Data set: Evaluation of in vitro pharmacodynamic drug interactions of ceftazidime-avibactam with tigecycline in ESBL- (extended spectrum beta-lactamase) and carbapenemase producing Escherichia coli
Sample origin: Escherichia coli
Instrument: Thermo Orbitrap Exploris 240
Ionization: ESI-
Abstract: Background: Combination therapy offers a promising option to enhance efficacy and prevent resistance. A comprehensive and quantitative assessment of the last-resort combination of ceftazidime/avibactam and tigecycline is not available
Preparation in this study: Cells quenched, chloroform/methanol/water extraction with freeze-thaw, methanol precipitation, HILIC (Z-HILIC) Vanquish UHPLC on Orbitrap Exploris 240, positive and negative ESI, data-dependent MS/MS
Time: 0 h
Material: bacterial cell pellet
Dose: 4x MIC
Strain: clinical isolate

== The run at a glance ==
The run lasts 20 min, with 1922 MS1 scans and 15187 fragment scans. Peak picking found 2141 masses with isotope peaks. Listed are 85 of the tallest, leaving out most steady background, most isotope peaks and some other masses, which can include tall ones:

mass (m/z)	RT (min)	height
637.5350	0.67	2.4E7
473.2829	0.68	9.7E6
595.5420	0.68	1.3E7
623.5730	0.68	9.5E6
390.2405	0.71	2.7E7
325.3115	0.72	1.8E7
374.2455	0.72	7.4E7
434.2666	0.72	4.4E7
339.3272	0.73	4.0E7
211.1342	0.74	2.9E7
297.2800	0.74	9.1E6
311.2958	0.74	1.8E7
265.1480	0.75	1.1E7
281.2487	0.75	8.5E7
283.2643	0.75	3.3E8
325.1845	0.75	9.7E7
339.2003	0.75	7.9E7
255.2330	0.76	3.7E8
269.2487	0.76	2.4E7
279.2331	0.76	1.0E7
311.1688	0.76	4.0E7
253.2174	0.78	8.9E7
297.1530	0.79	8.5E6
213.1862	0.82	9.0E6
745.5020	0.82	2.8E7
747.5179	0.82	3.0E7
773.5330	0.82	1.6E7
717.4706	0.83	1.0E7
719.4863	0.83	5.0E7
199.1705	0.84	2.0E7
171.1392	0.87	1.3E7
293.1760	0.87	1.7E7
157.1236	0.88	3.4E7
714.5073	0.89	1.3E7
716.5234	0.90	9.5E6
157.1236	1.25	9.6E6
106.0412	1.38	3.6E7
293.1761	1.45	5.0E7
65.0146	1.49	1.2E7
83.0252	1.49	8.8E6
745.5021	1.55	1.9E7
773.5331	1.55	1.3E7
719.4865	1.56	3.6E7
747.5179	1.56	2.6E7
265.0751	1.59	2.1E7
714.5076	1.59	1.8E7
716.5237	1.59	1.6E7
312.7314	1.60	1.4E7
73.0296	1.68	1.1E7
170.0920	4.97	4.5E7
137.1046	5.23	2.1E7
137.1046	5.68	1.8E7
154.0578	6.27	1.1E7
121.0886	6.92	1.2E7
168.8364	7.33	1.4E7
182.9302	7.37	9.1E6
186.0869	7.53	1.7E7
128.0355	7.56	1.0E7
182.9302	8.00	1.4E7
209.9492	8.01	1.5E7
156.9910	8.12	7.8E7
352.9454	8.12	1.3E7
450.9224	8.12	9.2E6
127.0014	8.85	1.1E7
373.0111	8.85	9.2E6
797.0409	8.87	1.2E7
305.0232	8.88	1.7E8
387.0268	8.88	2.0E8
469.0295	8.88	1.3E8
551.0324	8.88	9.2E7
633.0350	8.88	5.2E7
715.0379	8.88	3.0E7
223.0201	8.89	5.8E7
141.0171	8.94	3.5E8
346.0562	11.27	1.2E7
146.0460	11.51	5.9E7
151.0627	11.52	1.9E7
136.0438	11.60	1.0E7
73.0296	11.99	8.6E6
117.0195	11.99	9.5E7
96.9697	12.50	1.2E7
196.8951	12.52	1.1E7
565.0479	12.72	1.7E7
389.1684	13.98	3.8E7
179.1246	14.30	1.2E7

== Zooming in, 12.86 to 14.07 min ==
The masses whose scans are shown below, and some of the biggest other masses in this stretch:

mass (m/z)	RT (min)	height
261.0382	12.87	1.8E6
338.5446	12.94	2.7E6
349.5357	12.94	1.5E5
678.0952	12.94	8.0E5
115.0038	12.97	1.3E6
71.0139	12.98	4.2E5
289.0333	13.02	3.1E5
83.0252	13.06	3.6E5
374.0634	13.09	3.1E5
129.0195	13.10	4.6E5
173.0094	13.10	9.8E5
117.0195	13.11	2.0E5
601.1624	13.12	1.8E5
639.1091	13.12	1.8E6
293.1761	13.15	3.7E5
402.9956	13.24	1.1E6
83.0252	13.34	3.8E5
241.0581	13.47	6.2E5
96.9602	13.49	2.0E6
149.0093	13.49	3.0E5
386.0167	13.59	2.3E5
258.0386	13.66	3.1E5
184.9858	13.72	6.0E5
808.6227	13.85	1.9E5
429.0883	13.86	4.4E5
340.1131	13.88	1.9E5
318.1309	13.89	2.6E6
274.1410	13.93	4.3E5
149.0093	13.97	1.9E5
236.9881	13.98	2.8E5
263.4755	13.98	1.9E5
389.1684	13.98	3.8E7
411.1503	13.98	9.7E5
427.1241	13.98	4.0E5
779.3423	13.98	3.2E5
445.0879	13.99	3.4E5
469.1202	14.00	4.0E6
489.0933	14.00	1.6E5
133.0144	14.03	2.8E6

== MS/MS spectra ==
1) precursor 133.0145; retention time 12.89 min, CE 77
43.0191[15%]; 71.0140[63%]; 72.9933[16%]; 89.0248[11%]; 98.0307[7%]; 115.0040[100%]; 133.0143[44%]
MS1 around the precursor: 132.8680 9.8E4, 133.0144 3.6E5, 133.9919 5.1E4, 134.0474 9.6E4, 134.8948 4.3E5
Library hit: Malic acid; C4H6O5; [M-H]-; O=C(O)CC(O)C(=O)O. Class: Hydroxy acids and derivatives.
Peaks: 43.0191 C2H3O- (loss of C2H2O4) | 71.0140 C3H3O2- (loss of CH2O3) | 72.9933 C2HO3- (loss of C2H4O2) | 89.0248 C3H5O3- (loss of CO2) | 115.0040 C4H3O4- (loss of H2O) | 133.0143 C4H5O5- (precursor)

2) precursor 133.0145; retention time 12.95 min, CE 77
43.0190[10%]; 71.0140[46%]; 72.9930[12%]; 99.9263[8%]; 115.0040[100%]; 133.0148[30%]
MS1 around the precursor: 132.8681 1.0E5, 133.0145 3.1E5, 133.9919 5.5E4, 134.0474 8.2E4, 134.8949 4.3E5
The ion is C4H5O5-. (p = 1.00).
Peaks: 43.0190 C2H3O- (loss of C2H2O4) | 71.0140 C3H3O2- (loss of CH2O3) | 72.9930 C2HO3- (loss of C2H4O2) | 115.0040 C4H3O4- (loss of H2O) | 133.0148 C4H5O5- (precursor)

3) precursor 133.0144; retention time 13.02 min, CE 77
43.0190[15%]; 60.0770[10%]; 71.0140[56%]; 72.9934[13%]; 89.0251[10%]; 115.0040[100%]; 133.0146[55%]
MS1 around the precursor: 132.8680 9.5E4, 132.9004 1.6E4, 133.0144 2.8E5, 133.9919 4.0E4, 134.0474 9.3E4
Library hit: Malic acid; C4H6O5; [M-H]-; C(=O)(O)C(O)CC(=O)O. Class: Organic acids and derivatives / Hydroxy acids and derivatives.
Peaks: 43.0190 C2H3O- (loss of C2H2O4) | 71.0140 C3H3O2- (loss of CH2O3) | 72.9934 C2HO3- (loss of C2H4O2) | 89.0251 C3H5O3- (loss of CO2) | 115.0040 C4H3O4- (loss of H2O) | 133.0146 C4H5O5- (precursor)

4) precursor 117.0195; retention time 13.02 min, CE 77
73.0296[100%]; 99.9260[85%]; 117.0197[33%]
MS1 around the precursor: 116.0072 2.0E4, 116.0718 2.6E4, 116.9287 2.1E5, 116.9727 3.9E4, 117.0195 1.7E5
The ion is C4H5O4-. (p = 1.00).
Peaks: 73.0296 C3H5O2- (loss of CO2) | 117.0197 C4H5O4- (precursor)

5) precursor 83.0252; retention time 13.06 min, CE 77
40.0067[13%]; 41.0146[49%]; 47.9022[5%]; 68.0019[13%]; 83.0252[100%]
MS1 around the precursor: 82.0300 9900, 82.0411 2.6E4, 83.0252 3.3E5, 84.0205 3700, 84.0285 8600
Likely formula C3H4N2O ([M-H]-, ion C3H3N2O-). (p = 0.99).
Possible structures for C3H4N2O [M-H]- (probability): N-cyanoacetamide, CC(=O)NC#N 0.43 | none of these 0.57
Peaks: 68.0019 C2N2O-• | 83.0252 C3H3N2O- (precursor)

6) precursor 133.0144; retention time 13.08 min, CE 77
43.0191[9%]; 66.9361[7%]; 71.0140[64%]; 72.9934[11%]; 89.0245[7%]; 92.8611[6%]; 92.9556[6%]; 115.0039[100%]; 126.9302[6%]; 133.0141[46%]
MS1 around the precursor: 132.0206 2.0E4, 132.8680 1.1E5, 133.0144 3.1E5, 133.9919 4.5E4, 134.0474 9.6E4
Neutral formula C4H6O5 ([M-H]-); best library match Malic acid, SMILES O=C(O)CC(O)C(=O)O. (Hydroxy acids and derivatives).
Peaks: 43.0191 C2H3O- (loss of C2H2O4) | 71.0140 C3H3O2- (loss of CH2O3) | 72.9934 C2HO3- (loss of C2H4O2) | 89.0245 C3H5O3- (loss of CO2) | 115.0039 C4H3O4- (loss of H2O) | 133.0141 C4H5O5- (precursor)

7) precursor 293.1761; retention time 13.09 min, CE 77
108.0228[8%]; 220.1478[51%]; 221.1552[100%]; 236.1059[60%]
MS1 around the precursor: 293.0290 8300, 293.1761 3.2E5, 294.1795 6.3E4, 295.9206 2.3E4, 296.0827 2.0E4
Likely formula C17H26O4 ([M-H]-, ion C17H25O4-). (p = 0.97).
Possible structures for C17H26O4 [M-H]- (probability): CC(C)(C)C1=CC(O)(CCC(=O)O)C=C(C(C)(C)C)C1=O 0.36 | CCOC(=O)C1=CC(O)(C(C)(C)C)C(=O)C(C(C)(C)C)=C1 0.04 | (3,5-ditert-butyl-4-hydroxyphenyl) 3-hydroxypropanoate, CC(C)(C)c1cc(OC(=O)CCO)cc(C(C)(C)C)c1O 0.04 | none of these 0.56
Peaks: 220.1478 C14H20O2-• | 221.1552 C14H21O2- (loss of C3H4O2) | 236.1059 C13H16O4-•

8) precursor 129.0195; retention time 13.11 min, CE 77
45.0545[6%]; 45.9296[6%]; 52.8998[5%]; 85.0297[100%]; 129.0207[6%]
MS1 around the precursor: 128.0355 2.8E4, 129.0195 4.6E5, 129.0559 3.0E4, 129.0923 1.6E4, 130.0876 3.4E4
Likely formula C5H6O4 ([M-H]-, ion C5H5O4-). (p = 0.90).
Peaks: 85.0297 C4H5O2- (loss of CO2) | 129.0207 C5H5O4- (precursor)

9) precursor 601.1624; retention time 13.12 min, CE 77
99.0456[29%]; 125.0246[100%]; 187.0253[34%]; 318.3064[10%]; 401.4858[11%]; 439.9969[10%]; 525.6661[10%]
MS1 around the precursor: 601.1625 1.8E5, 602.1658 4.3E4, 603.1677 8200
Tentative composition C22H33O19-. (p = 0.87).
Peaks: 99.0456 C5H7O2- | 125.0246 C6H5O3- | 187.0253 C7H7O6-

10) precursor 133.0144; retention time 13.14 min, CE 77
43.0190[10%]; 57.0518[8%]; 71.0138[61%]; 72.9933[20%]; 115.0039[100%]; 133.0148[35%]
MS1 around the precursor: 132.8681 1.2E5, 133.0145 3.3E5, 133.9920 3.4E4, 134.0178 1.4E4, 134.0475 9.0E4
The ion is C4H5O5-. (p = 1.00).
Peaks: 43.0190 C2H3O- (loss of C2H2O4) | 71.0138 C3H3O2- (loss of CH2O3) | 72.9933 C2HO3- (loss of C2H4O2) | 115.0039 C4H3O4- (loss of H2O) | 133.0148 C4H5O5- (precursor)

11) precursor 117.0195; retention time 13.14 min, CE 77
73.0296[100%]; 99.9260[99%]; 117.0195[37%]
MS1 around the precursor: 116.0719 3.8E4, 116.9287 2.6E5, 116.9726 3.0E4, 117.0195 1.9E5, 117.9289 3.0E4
The ion is C4H5O4-. (p = 1.00).
Peaks: 73.0296 C3H5O2- (loss of CO2) | 117.0195 C4H5O4- (precursor)

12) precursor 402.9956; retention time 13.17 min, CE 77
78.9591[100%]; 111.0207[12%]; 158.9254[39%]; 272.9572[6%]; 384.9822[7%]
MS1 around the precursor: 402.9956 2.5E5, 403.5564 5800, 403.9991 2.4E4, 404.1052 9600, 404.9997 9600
Putatively Uridine 5'-diphosphate (C9H14N2O12P2, [M-H]-): O=c1ccn(C2OC(COP(=O)(O)OP(=O)(O)O)C(O)C2O)c(=O)[nH]1 No standard was run, so an isomer is possible. Belongs to Nucleosides, nucleotides, and analogues > Pyrimidine nucleotides.
Peaks: 78.9591 O3P- metaphosphate | 111.0207 C4H3N2O2- (*n1ccc(=O)[nH]c1=O) | 272.9572 C5H7O9P2-

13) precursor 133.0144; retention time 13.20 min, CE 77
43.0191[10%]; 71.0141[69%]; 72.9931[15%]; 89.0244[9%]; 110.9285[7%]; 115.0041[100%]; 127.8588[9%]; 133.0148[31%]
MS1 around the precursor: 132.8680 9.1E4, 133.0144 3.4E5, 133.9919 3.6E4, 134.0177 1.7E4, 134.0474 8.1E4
Malic acid, C4H6O5, [M-H]-, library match (level 2). SMILES O=C(O)CC(O)C(=O)O Stereochemistry is not determined. Class: Organic acids and derivatives > Hydroxy acids and derivatives.
Peaks: 43.0191 C2H3O- (loss of C2H2O4) | 71.0141 C3H3O2- (loss of CH2O3) | 72.9931 C2HO3- (loss of C2H4O2) | 89.0244 C3H5O3- (loss of CO2) | 115.0041 C4H3O4- (loss of H2O) | 133.0148 C4H5O5- (precursor)

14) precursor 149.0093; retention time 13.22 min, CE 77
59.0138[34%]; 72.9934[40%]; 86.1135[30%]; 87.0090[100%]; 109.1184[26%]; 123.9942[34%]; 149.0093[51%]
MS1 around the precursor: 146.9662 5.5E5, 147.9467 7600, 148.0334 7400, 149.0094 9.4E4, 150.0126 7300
The ion is C4H5O6-. (p = 1.00). Class: Organooxygen compounds.
Peaks: 59.0138 C2H3O2- (loss of C2H2O4) | 72.9934 C2HO3- (loss of C2H4O3) | 87.0090 C3H3O3- (loss of CH2O3) | 149.0093 C4H5O6- (precursor)

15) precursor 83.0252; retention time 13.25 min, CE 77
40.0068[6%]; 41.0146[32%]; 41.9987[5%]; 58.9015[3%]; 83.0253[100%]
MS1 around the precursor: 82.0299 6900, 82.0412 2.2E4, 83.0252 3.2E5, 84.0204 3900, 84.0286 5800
Likely formula C3H4N2O ([M-H]-, ion C3H3N2O-). (p = 0.98).
Possible structures for C3H4N2O [M-H]- (probability): N-cyanoacetamide, CC(=O)NC#N 0.32 | none of these 0.68
Peaks: 41.9987 CNO- (loss of C2H3N) | 83.0253 C3H3N2O- (precursor)

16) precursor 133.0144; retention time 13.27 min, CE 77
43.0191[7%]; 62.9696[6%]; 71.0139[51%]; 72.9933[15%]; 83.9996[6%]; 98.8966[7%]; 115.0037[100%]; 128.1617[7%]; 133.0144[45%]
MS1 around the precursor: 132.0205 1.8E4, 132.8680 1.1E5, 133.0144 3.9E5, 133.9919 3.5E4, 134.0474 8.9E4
The ion is C4H5O5-. (p = 1.00).
Peaks: 43.0191 C2H3O- (loss of C2H2O4) | 71.0139 C3H3O2- (loss of CH2O3) | 72.9933 C2HO3- (loss of C2H4O2) | 115.0037 C4H3O4- (loss of H2O) | 133.0144 C4H5O5- (precursor)

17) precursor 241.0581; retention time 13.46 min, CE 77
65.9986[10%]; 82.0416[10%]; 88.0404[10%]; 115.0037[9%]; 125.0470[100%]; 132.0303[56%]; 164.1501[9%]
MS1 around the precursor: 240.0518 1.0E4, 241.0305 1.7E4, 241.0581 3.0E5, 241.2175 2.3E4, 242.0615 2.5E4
Likely formula C8H10N4O5 ([M-H]-, ion C8H9N4O5-). (p = 0.99). Class: Carboxylic acids and derivatives.
Possible structures for C8H10N4O5 [M-H]- (probability): 2-[[2-(1,2,4-triazol-1-yl)acetyl]amino]butanedioic acid, O=C(O)CC(NC(=O)Cn1cncn1)C(=O)O 0.38 | 2-[[2-(triazol-1-yl)acetyl]amino]butanedioic acid, O=C(O)CC(NC(=O)Cn1ccnn1)C(=O)O 0.04 | none of these 0.58
Peaks: 65.9986 C3NO- | 82.0416 C3H4N3- | 88.0404 C3H6NO2- | 115.0037 C4H3O4- | 125.0470 C4H5N4O- | 132.0303 C4H6NO4-

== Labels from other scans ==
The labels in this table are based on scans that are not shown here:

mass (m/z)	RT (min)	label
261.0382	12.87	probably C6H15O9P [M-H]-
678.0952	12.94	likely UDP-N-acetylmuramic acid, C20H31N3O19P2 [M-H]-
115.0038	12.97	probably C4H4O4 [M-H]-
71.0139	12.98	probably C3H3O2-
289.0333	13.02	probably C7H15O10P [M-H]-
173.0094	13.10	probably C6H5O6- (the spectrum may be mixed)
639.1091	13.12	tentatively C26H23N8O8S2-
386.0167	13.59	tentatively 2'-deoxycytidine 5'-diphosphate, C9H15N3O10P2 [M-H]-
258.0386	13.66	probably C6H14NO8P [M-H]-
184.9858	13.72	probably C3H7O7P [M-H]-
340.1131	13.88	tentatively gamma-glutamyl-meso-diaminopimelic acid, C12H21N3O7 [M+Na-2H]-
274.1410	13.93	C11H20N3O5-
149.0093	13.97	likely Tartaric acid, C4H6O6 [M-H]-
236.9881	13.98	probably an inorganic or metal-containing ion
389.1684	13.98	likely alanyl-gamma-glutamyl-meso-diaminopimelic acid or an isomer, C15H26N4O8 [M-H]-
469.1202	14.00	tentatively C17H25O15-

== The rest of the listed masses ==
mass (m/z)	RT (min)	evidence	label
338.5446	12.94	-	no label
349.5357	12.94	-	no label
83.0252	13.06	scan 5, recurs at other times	probably C3H4N2O [M-H]- (perhaps background, or a peak's tail)
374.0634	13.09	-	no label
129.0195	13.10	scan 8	probably C5H6O4 [M-H]-
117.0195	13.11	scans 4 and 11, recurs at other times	C4H5O4- (perhaps background, or a peak's tail)
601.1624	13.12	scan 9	tentatively C22H33O19-
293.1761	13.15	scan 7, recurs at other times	probably C17H26O4 [M-H]- (perhaps background, or a peak's tail)
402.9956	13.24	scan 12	putatively Uridine 5'-diphosphate, C9H14N2O12P2 [M-H]-
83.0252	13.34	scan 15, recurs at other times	probably C3H4N2O [M-H]- (perhaps background, or a peak's tail)
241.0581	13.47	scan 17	probably C8H10N4O5 [M-H]-
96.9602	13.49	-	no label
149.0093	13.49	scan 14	C4H5O6-
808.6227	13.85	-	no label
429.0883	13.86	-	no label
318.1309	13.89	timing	probably [M-H]- of the molecule that gives 340.1131 (tentatively gamma-glutamyl-meso-diaminopimelic acid)
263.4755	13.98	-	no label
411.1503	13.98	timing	probably [M+Na-2H]- of the molecule that gives 389.1684 (C15H26N4O8)
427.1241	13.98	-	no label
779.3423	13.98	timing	probably [2M-H]- of the molecule that gives 389.1684 (C15H26N4O8)
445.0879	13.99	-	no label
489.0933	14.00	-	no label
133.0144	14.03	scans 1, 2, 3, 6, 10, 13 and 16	putatively Malic acid, C4H6O5 [M-H]-

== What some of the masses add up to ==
- At 13.88 min, 2 masses probably come from one molecule, tentatively gamma-glutamyl-meso-diaminopimelic acid (C12H21N3O7): 340.1131 [M+Na-2H]- and 318.1309 [M-H]-.
- At 13.98 min, 3 masses probably come from one molecule, likely alanyl-gamma-glutamyl-meso-diaminopimelic acid or an isomer (C15H26N4O8): 389.1684 [M-H]-, 411.1503 [M+Na-2H]- and 779.3423 [2M-H]-.